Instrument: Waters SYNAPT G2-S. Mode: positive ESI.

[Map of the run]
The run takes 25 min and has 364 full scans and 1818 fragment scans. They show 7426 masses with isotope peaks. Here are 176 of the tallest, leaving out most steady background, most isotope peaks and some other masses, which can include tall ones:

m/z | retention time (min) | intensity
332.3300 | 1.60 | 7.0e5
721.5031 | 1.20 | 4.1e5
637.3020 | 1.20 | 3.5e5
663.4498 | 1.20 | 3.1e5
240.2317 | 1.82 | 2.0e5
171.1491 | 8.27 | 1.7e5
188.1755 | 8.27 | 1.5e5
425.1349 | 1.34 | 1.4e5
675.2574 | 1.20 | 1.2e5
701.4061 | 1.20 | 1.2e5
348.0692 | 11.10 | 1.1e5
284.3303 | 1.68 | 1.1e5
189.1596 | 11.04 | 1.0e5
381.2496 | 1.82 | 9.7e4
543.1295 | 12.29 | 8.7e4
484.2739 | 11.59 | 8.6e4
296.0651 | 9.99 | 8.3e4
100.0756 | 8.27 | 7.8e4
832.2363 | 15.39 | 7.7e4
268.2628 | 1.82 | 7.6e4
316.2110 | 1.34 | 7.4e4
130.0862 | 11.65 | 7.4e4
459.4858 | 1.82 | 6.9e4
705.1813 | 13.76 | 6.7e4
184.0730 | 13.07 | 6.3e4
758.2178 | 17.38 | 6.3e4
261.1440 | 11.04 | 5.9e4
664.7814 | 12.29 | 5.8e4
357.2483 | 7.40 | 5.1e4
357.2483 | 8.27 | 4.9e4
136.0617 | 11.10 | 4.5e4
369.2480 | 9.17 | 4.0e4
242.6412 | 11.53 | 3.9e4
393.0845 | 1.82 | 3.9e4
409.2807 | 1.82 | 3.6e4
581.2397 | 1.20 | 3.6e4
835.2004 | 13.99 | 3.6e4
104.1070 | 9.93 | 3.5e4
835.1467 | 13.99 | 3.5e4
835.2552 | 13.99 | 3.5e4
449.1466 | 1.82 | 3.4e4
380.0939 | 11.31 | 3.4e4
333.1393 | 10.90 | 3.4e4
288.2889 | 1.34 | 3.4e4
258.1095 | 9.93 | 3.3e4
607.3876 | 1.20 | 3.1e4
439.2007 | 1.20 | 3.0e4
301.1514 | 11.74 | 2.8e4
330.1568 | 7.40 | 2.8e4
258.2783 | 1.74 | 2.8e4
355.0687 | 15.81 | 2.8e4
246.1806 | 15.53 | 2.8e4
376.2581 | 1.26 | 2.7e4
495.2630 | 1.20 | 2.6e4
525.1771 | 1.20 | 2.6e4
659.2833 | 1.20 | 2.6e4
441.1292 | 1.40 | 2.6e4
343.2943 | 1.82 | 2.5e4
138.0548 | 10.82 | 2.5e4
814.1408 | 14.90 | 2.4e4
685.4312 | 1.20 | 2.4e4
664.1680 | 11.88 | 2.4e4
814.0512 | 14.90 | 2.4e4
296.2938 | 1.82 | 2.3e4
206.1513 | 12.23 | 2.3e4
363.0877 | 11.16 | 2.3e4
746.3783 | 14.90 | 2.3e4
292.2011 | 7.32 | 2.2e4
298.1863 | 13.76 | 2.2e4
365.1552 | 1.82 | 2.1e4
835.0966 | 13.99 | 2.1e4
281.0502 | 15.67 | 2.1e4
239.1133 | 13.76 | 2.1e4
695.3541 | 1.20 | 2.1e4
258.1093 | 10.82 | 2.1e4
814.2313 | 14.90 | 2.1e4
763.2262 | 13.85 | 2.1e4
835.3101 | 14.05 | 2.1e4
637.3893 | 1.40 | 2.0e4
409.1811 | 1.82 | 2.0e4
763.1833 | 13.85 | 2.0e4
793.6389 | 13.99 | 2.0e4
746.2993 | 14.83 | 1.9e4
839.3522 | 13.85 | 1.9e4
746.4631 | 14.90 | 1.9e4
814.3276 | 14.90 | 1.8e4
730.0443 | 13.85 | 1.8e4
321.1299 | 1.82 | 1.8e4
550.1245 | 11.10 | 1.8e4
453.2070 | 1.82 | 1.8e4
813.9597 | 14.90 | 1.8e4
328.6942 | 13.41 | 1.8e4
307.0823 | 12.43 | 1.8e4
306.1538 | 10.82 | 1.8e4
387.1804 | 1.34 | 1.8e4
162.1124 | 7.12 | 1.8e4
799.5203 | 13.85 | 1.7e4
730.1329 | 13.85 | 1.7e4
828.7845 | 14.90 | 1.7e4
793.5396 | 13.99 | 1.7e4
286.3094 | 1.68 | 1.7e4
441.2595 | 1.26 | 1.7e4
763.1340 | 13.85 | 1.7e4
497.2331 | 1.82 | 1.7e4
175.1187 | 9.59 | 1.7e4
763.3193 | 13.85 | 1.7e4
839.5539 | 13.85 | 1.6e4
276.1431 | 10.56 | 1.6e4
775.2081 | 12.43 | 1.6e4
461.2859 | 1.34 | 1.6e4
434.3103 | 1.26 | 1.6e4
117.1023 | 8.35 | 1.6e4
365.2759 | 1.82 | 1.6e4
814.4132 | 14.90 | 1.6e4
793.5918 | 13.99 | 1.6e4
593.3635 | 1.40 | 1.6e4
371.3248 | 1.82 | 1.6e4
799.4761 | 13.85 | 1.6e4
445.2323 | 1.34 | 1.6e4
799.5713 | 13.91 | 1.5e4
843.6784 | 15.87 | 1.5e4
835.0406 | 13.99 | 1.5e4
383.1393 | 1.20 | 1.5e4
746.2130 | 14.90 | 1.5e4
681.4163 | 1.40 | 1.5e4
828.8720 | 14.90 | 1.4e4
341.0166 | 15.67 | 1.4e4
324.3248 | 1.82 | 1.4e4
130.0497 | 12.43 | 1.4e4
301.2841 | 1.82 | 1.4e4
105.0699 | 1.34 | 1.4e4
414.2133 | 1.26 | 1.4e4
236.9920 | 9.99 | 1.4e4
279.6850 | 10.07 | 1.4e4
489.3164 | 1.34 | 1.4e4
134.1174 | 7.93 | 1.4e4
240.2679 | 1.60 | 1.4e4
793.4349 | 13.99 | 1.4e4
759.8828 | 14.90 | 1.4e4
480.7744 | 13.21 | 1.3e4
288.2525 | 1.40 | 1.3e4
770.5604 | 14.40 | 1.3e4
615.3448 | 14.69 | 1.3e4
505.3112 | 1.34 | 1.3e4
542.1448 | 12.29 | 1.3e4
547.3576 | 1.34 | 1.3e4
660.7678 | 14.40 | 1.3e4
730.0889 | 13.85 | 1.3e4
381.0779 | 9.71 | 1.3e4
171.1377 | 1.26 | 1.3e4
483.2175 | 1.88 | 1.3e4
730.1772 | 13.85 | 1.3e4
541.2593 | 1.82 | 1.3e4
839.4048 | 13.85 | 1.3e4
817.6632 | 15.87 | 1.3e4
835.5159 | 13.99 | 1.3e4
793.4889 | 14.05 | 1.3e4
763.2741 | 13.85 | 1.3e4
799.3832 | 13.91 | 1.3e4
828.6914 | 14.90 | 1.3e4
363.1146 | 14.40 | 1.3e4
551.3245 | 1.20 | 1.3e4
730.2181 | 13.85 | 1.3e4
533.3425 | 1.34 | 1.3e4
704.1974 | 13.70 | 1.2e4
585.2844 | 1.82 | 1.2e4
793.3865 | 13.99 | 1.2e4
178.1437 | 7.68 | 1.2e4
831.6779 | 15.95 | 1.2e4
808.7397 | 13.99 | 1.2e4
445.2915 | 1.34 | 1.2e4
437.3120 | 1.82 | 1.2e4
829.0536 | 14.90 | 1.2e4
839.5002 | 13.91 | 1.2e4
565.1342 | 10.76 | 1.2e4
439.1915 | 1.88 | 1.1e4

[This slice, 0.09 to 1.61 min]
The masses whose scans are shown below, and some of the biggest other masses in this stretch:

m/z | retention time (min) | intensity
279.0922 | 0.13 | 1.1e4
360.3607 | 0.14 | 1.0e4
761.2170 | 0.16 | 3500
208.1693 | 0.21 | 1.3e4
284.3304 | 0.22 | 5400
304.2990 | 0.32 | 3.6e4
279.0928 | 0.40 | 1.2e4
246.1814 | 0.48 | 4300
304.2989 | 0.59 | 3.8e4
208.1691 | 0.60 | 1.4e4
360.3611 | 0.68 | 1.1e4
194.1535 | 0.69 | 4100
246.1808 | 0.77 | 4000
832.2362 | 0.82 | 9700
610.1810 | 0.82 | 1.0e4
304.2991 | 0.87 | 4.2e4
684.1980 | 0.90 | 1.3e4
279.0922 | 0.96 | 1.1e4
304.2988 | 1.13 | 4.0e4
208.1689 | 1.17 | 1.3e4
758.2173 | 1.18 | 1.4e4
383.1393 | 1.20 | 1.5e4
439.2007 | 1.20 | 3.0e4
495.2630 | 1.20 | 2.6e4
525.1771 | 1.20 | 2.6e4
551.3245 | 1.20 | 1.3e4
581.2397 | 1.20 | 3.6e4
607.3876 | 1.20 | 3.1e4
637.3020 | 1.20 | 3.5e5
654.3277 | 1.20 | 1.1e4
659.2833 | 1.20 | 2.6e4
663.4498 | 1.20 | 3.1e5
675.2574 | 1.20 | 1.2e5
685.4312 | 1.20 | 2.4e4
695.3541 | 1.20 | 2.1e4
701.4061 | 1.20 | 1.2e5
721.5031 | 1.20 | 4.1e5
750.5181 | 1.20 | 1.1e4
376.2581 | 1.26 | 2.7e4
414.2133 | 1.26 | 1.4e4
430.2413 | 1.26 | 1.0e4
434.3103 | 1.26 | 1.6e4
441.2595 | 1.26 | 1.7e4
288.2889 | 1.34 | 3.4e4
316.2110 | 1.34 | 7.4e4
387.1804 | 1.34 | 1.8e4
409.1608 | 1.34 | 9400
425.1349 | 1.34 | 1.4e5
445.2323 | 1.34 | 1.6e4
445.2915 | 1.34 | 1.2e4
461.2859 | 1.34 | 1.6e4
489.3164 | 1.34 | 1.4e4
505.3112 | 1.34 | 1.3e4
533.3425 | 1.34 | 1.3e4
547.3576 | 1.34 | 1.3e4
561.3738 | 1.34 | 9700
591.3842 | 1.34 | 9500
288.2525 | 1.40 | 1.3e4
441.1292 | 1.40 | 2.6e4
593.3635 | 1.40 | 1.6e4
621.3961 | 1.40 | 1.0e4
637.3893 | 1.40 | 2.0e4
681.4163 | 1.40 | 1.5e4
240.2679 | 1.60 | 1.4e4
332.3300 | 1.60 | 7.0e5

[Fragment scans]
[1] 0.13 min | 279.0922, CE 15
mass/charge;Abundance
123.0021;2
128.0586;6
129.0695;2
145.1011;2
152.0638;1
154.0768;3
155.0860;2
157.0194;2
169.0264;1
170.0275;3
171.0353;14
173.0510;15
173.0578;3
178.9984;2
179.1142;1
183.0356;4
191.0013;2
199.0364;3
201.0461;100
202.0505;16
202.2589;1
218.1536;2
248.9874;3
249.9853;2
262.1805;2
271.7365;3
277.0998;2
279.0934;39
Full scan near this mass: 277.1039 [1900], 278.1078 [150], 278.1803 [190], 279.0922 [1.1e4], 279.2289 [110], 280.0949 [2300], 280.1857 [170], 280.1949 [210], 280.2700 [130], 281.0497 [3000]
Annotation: Losses from the precursor: C6H6 to 201.0461. [M+H]+ of C18H15OP; best candidate, uncertain: Triphenylphosphine oxide, O=P(c1ccccc1)(c1ccccc1)c1ccccc1. Likely class: Benzene and substituted derivatives. This scan alone may not settle the call.
Structure candidates for C18H15OP [M+H]+, most likely first:
  Triphenylphosphine oxide, O=P(c1ccccc1)(c1ccccc1)c1ccccc1, p=0.70
  not listed, p=0.30

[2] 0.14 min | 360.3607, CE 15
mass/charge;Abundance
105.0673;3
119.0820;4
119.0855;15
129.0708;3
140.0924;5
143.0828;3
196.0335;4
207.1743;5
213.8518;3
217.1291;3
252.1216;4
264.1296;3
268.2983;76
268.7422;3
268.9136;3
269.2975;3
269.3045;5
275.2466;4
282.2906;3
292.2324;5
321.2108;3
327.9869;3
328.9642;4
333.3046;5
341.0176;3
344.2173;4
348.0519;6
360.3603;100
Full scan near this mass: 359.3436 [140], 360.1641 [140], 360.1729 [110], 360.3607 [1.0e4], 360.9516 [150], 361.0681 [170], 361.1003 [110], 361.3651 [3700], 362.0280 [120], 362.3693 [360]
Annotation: Ion formula probably C25H46N+.

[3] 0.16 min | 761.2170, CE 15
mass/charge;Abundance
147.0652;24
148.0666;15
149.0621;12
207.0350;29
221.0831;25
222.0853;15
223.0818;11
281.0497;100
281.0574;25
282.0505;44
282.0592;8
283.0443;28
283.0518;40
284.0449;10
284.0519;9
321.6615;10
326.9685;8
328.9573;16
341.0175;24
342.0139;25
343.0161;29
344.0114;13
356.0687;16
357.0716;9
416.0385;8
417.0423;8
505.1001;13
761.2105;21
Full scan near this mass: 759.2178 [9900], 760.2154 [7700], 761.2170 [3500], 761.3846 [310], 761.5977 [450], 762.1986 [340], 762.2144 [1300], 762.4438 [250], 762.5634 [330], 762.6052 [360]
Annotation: Reads as siloxane background ion. This scan alone may not settle the call.

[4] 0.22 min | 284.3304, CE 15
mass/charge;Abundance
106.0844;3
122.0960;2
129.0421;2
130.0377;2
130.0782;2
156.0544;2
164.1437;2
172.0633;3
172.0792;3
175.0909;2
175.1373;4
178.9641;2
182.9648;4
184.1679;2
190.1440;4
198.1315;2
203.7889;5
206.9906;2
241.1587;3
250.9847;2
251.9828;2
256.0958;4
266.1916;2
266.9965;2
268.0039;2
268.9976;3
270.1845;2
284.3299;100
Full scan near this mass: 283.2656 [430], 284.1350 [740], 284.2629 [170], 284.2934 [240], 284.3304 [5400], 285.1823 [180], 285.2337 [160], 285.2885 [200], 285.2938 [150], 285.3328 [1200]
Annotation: Ion formula probably C19H42N+.

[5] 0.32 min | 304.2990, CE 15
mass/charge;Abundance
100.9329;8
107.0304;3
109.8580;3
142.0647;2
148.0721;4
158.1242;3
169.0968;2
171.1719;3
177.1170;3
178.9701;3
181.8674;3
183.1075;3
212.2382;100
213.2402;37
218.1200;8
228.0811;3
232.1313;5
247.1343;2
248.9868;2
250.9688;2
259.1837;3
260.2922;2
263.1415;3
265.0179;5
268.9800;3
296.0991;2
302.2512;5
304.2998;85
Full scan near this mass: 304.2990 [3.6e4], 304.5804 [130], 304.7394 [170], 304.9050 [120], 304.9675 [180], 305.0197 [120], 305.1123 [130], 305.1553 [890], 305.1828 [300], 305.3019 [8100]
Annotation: [M]+ of C21H38N; a weak lead is Benzododecinium, CCCCCCCCCCCC[N+](C)(C)Cc1ccccc1 or something close to it. Likely class: Benzene and substituted derivatives.

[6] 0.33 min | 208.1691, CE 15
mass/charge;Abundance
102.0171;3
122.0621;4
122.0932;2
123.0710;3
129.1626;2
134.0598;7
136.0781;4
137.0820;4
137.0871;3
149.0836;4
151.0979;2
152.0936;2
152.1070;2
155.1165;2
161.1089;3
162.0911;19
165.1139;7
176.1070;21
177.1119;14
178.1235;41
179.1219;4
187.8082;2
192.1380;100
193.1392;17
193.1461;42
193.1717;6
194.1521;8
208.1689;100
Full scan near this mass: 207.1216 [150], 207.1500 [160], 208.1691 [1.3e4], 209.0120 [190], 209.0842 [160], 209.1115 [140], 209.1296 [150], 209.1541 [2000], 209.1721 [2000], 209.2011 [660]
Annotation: Ion formula probably C13H22NO+. This ion alone may not settle the call.

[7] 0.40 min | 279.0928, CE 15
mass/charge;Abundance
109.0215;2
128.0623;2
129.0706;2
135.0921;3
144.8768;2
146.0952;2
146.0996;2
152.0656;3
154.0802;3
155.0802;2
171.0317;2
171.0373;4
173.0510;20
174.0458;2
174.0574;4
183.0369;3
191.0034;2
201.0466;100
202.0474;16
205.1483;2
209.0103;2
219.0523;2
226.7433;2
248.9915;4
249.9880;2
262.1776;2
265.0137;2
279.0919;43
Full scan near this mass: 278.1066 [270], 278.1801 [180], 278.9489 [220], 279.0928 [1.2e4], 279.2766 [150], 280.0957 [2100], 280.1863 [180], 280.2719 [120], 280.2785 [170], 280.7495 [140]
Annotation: Losses from the precursor: C6H6 to 201.0466. [M+H]+ of C18H15OP; best candidate, uncertain: Triphenylphosphine oxide, O=P(c1ccccc1)(c1ccccc1)c1ccccc1. Likely class: Benzene and substituted derivatives. This scan alone may not settle the call.
Structure candidates for C18H15OP [M+H]+, most likely first:
  Triphenylphosphine oxide, O=P(c1ccccc1)(c1ccccc1)c1ccccc1, p=0.70
  not listed, p=0.30

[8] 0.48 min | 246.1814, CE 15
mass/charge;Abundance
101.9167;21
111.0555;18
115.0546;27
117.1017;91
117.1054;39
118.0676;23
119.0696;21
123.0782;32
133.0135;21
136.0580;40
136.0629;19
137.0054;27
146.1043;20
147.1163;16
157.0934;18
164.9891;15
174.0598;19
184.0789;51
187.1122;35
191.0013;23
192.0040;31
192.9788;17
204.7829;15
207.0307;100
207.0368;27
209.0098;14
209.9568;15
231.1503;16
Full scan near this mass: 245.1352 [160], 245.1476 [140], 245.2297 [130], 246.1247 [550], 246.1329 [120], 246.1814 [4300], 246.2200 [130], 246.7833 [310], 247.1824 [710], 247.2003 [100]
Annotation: By mass alone: 119.0696 C5H11O3+, 117.1017 C5H13N2O+. No formula scored well. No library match.

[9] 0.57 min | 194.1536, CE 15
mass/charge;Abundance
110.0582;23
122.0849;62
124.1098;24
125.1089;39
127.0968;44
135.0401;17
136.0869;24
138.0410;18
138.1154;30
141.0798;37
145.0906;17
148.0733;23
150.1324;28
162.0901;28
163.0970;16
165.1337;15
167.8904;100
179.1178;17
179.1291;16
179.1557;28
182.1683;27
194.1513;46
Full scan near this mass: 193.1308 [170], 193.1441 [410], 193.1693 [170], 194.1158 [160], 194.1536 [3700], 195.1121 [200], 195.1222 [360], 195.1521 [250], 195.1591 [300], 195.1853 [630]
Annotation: Ion formula probably C12H20NO+. This scan alone may not settle the call. Much of the strong signal is not assigned to this ion.

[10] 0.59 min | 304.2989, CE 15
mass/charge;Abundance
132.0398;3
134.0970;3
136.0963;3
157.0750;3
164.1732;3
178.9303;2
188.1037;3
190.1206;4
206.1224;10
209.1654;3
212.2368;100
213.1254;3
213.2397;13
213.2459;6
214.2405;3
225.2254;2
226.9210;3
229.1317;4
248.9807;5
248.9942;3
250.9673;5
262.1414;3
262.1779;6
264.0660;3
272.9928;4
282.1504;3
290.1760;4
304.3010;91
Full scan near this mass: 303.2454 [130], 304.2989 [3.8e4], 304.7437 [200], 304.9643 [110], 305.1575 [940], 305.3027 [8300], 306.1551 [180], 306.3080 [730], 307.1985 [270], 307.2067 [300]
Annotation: [M]+ of C21H38N; a weak lead is Benzododecinium, CCCCCCCCCCCC[N+](C)(C)Cc1ccccc1 or something close to it. Likely class: Benzene and substituted derivatives.

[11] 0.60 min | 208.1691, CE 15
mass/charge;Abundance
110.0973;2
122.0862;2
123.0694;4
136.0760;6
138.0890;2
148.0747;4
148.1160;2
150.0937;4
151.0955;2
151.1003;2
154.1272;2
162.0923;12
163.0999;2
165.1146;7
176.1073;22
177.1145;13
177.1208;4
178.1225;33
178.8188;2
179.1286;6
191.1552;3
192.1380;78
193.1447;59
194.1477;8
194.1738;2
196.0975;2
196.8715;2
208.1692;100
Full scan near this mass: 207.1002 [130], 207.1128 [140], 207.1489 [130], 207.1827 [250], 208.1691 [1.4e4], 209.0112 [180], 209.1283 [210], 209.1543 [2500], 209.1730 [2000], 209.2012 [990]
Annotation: Ion formula probably C13H22NO+. This ion alone may not settle the call.

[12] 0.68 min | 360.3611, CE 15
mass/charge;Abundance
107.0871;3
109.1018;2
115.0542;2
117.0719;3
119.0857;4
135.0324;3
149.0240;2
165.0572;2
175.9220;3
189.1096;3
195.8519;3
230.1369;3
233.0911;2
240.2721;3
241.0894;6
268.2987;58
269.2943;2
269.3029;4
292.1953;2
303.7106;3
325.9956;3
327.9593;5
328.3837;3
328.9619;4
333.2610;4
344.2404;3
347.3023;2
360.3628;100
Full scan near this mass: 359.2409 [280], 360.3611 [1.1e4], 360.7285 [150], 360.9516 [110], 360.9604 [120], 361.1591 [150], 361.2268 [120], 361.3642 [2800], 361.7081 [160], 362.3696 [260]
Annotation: [M]+ of C25H46N; a weak lead is Cetalkonium, CCCCCCCCCCCCCCCC[N+](C)(C)Cc1ccccc1 or something close to it. Likely class: Benzene and substituted derivatives.

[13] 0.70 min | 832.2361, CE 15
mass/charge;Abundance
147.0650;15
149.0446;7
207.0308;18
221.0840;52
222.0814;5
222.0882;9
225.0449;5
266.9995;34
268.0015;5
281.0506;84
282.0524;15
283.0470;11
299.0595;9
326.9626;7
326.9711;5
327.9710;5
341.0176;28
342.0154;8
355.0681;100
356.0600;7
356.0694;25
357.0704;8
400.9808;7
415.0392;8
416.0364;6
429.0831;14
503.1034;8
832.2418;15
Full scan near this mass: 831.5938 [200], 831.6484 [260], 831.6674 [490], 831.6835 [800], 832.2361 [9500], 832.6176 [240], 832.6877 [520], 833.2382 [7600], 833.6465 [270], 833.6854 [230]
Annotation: By mass alone: 149.0446 C5H9O5+, 147.0650 C6H11O4+. No formula scored well. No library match.

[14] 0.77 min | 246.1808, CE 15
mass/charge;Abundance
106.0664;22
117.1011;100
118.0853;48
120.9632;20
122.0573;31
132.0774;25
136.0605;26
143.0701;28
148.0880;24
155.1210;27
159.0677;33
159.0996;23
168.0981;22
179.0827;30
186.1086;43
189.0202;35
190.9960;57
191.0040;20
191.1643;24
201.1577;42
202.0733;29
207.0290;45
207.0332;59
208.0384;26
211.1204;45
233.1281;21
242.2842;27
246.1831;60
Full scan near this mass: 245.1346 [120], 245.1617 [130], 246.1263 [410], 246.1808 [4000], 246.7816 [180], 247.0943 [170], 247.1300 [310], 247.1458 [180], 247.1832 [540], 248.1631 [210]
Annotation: By mass alone: 143.0701 C7H11O3+. No formula scored well. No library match.

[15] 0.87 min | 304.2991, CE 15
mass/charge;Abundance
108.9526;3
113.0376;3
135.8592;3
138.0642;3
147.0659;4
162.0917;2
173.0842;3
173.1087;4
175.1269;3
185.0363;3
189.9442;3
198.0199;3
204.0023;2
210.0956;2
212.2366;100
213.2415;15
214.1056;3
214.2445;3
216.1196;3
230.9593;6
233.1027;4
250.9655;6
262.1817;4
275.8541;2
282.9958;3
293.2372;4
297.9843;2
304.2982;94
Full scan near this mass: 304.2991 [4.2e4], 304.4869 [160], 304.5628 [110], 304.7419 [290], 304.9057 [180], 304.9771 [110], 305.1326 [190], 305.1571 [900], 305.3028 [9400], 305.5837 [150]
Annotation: [M]+ of C21H38N; a weak lead is Benzododecinium, CCCCCCCCCCCC[N+](C)(C)Cc1ccccc1 or something close to it.

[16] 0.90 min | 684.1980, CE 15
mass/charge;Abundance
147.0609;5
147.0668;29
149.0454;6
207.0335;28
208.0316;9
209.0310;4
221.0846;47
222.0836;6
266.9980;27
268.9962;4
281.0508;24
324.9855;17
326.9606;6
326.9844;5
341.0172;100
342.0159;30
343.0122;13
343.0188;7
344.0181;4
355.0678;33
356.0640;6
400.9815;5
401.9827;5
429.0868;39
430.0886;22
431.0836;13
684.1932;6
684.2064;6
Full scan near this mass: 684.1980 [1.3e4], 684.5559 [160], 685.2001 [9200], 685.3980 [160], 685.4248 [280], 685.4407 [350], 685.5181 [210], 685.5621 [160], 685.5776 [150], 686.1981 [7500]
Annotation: By mass alone: 149.0454 C6H5N4O+, 147.0668 C7H7N4+. No formula scored well. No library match.

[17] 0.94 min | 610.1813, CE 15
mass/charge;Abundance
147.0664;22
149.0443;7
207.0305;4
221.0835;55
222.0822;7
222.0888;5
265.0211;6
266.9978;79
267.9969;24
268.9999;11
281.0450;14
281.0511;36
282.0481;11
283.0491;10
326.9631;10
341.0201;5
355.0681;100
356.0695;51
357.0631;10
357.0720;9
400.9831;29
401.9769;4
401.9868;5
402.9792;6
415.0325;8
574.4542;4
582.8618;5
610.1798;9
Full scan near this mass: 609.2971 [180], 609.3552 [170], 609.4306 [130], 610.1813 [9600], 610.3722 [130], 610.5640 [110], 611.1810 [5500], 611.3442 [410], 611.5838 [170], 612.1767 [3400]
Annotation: By mass alone: 149.0443 C5H9O5+, 147.0664 C7H7N4+. No formula scored well. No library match.

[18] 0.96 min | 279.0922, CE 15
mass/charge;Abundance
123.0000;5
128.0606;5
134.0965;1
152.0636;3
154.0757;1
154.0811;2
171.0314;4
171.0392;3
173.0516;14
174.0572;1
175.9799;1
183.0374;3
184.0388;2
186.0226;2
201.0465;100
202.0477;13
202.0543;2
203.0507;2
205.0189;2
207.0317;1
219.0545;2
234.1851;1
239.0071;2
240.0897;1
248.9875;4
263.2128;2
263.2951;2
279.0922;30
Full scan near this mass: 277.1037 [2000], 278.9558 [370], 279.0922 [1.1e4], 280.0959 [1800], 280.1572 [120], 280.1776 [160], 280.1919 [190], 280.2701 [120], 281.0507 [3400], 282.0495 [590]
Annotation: Losses from the precursor: C6H6 to 201.0465. [M+H]+ of C18H15OP; best candidate, uncertain: Triphenylphosphine oxide, O=P(c1ccccc1)(c1ccccc1)c1ccccc1. Likely class: Benzene and substituted derivatives. This scan alone may not settle the call.
Structure candidates for C18H15OP [M+H]+, most likely first:
  Triphenylphosphine oxide, O=P(c1ccccc1)(c1ccccc1)c1ccccc1, p=0.70
  not listed, p=0.30

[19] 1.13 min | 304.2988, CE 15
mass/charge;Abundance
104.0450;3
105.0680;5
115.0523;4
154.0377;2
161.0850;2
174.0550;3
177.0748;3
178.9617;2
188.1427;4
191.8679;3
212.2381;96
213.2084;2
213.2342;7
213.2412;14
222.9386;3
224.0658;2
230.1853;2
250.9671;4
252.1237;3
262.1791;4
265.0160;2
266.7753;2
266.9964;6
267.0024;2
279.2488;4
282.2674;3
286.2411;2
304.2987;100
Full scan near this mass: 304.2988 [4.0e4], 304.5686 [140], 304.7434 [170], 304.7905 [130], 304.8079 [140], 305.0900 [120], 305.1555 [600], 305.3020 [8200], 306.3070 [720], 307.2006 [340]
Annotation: [M]+ of C21H38N; a weak lead is Benzododecinium, CCCCCCCCCCCC[N+](C)(C)Cc1ccccc1 or something close to it. Likely class: Benzene and substituted derivatives.

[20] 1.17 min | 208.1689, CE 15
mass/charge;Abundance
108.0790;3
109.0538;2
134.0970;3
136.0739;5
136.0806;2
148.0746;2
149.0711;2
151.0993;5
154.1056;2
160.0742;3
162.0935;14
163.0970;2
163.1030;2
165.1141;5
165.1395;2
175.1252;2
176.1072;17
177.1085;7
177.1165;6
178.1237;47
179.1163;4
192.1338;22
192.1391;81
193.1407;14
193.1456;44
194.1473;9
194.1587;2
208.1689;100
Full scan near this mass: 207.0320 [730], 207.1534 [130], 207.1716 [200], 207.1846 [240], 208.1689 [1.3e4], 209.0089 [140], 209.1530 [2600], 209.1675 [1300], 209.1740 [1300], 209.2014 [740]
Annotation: Ion formula probably C13H22NO+. This scan alone may not settle the call.

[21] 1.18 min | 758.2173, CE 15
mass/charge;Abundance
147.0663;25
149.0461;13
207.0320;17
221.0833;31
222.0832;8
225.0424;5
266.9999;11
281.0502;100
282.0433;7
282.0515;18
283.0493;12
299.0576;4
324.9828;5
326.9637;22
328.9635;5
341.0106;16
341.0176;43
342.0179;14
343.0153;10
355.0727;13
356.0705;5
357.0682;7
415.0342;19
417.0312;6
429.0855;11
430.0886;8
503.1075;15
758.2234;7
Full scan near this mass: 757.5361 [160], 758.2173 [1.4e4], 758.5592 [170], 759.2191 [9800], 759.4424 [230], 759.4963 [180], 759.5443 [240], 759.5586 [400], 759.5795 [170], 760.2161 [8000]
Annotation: By mass alone: 149.0461 C6H5N4O+, 147.0663 C7H7N4+. No formula scored well. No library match.

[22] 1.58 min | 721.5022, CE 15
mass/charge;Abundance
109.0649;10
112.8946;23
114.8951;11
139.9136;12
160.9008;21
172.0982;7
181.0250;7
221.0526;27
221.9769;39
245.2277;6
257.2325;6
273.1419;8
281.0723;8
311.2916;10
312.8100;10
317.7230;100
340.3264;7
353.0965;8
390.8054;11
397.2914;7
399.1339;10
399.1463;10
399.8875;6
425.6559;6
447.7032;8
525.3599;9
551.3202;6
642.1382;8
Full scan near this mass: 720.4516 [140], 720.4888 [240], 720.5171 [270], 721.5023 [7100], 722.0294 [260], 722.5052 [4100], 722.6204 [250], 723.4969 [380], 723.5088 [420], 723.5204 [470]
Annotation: By mass alone: 109.0649 C7H9O+. No formula scored well. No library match.

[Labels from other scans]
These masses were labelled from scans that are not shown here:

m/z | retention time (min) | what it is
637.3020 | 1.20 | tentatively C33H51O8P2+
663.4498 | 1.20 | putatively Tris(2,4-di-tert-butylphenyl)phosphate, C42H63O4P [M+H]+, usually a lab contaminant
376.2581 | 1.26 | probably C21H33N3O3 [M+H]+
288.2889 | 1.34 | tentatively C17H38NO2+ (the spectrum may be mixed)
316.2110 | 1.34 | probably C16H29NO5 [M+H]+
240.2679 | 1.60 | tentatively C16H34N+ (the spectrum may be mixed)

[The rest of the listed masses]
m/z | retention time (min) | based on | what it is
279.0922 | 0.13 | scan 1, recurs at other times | tentatively Triphenylphosphine oxide, C18H15OP [M+H]+, usually a lab contaminant (perhaps background, or a peak's tail)
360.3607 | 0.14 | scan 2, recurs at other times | tentatively C25H46N+ (perhaps background, or a peak's tail)
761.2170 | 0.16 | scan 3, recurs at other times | probably a siloxane background ion (perhaps background, or a peak's tail)
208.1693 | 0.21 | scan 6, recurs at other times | tentatively C13H22NO+ (perhaps background, or a peak's tail)
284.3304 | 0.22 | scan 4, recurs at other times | tentatively C19H42N+ (perhaps background, or a peak's tail)
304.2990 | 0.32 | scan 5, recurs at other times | tentatively Benzododecinium or an isomer, C21H38N [M]+, usually a lab contaminant (perhaps background, or a peak's tail)
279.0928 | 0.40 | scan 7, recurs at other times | tentatively Triphenylphosphine oxide, C18H15OP [M+H]+, usually a lab contaminant (perhaps background, or a peak's tail)
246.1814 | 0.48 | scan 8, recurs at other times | no label (perhaps background, or a peak's tail)
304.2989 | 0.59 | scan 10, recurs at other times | tentatively Benzododecinium or an isomer, C21H38N [M]+, usually a lab contaminant (perhaps background, or a peak's tail)
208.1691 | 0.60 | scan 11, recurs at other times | tentatively C13H22NO+ (perhaps background, or a peak's tail)
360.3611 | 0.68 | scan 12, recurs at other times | tentatively Cetalkonium or an isomer, C25H46N [M]+, usually a lab contaminant (perhaps background, or a peak's tail)
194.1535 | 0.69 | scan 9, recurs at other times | tentatively C12H20NO+ (the spectrum may be mixed) (perhaps background, or a peak's tail)
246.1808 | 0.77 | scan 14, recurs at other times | no label (perhaps background, or a peak's tail)
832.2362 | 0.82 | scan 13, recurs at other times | no label (perhaps background, or a peak's tail)
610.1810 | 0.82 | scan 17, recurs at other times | no label (perhaps background, or a peak's tail)
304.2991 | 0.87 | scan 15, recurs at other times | tentatively Benzododecinium or an isomer, C21H38N [M]+, usually a lab contaminant (perhaps background, or a peak's tail)
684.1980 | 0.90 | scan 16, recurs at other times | no label (perhaps background, or a peak's tail)
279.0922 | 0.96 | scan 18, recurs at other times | tentatively Triphenylphosphine oxide, C18H15OP [M+H]+, usually a lab contaminant (perhaps background, or a peak's tail)
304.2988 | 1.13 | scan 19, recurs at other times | tentatively Benzododecinium or an isomer, C21H38N [M]+, usually a lab contaminant (perhaps background, or a peak's tail)
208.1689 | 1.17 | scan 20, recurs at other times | tentatively C13H22NO+ (perhaps background, or a peak's tail)
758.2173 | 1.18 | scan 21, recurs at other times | no label (perhaps background, or a peak's tail)
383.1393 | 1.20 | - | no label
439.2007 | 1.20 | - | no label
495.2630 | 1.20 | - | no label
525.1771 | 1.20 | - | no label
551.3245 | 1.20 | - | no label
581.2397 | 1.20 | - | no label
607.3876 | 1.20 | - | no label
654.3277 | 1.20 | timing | probably [M+NH4]+ of the molecule that gives 637.3020 (tentatively C33H50O8P2)
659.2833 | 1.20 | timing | probably [M+Na]+ of the molecule that gives 637.3020 (tentatively C33H50O8P2)
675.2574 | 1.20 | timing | probably [M+K]+ of the molecule that gives 637.3020 (tentatively C33H50O8P2)
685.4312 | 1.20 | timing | probably [M+Na]+ of the molecule that gives 663.4498 (putatively Tris(2,4-di-tert-butylphenyl)phosphate), usually a lab contaminant
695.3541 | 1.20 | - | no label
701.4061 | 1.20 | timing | probably [M+K]+ of the molecule that gives 663.4498 (putatively Tris(2,4-di-tert-butylphenyl)phosphate), usually a lab contaminant
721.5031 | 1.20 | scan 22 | no label
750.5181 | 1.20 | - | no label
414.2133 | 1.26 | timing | probably [M+K]+ of the molecule that gives 376.2581 (C21H33N3O3)
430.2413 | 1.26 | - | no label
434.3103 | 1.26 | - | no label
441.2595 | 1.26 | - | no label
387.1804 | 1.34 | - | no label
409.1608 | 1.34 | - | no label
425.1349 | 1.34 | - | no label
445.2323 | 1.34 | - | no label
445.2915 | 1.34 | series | probably a PEG-type polymer or detergent, one of a series 44.026 Da apart in neutral mass
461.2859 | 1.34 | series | probably a PEG-type polymer or detergent, one of a series 44.026 Da apart in neutral mass
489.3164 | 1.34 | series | probably a PEG-type polymer or detergent, one of a series 44.026 Da apart in neutral mass
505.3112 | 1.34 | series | probably a PEG-type polymer or detergent, one of a series 44.026 Da apart in neutral mass
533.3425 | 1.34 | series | probably a PEG-type polymer or detergent, one of a series 44.026 Da apart in neutral mass
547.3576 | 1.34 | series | probably a PEG-type polymer or detergent, one of a series 44.026 Da apart in neutral mass
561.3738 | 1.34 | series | probably a PEG-type polymer or detergent, one of a series 44.026 Da apart in neutral mass
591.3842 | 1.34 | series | probably a PEG-type polymer or detergent, one of a series 44.026 Da apart in neutral mass
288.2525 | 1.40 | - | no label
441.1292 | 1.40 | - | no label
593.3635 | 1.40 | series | probably a PEG-type polymer or detergent, one of a series 44.026 Da apart in neutral mass
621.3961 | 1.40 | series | probably a PEG-type polymer or detergent, one of a series 44.026 Da apart in neutral mass
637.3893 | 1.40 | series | probably a PEG-type polymer or detergent, one of a series 44.026 Da apart in neutral mass
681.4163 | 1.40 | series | probably a PEG-type polymer or detergent, one of a series 44.026 Da apart in neutral mass
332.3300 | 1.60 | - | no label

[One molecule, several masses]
- At 1.20 min, 3 masses probably come from one molecule, putatively Tris(2,4-di-tert-butylphenyl)phosphate (C42H63O4P), usually a lab contaminant: 663.4498 [M+H]+, 685.4312 [M+Na]+ and 701.4061 [M+K]+.
- At 1.20 min, 4 masses probably come from one molecule, C33H50O8P2: 637.3020 [M+H]+, 659.2833 [M+Na]+, 654.3277 [M+NH4]+ and 675.2574 [M+K]+.
- At 1.26 min, 2 masses probably come from one molecule, C21H33N3O3: 376.2581 [M+H]+ and 414.2133 [M+K]+.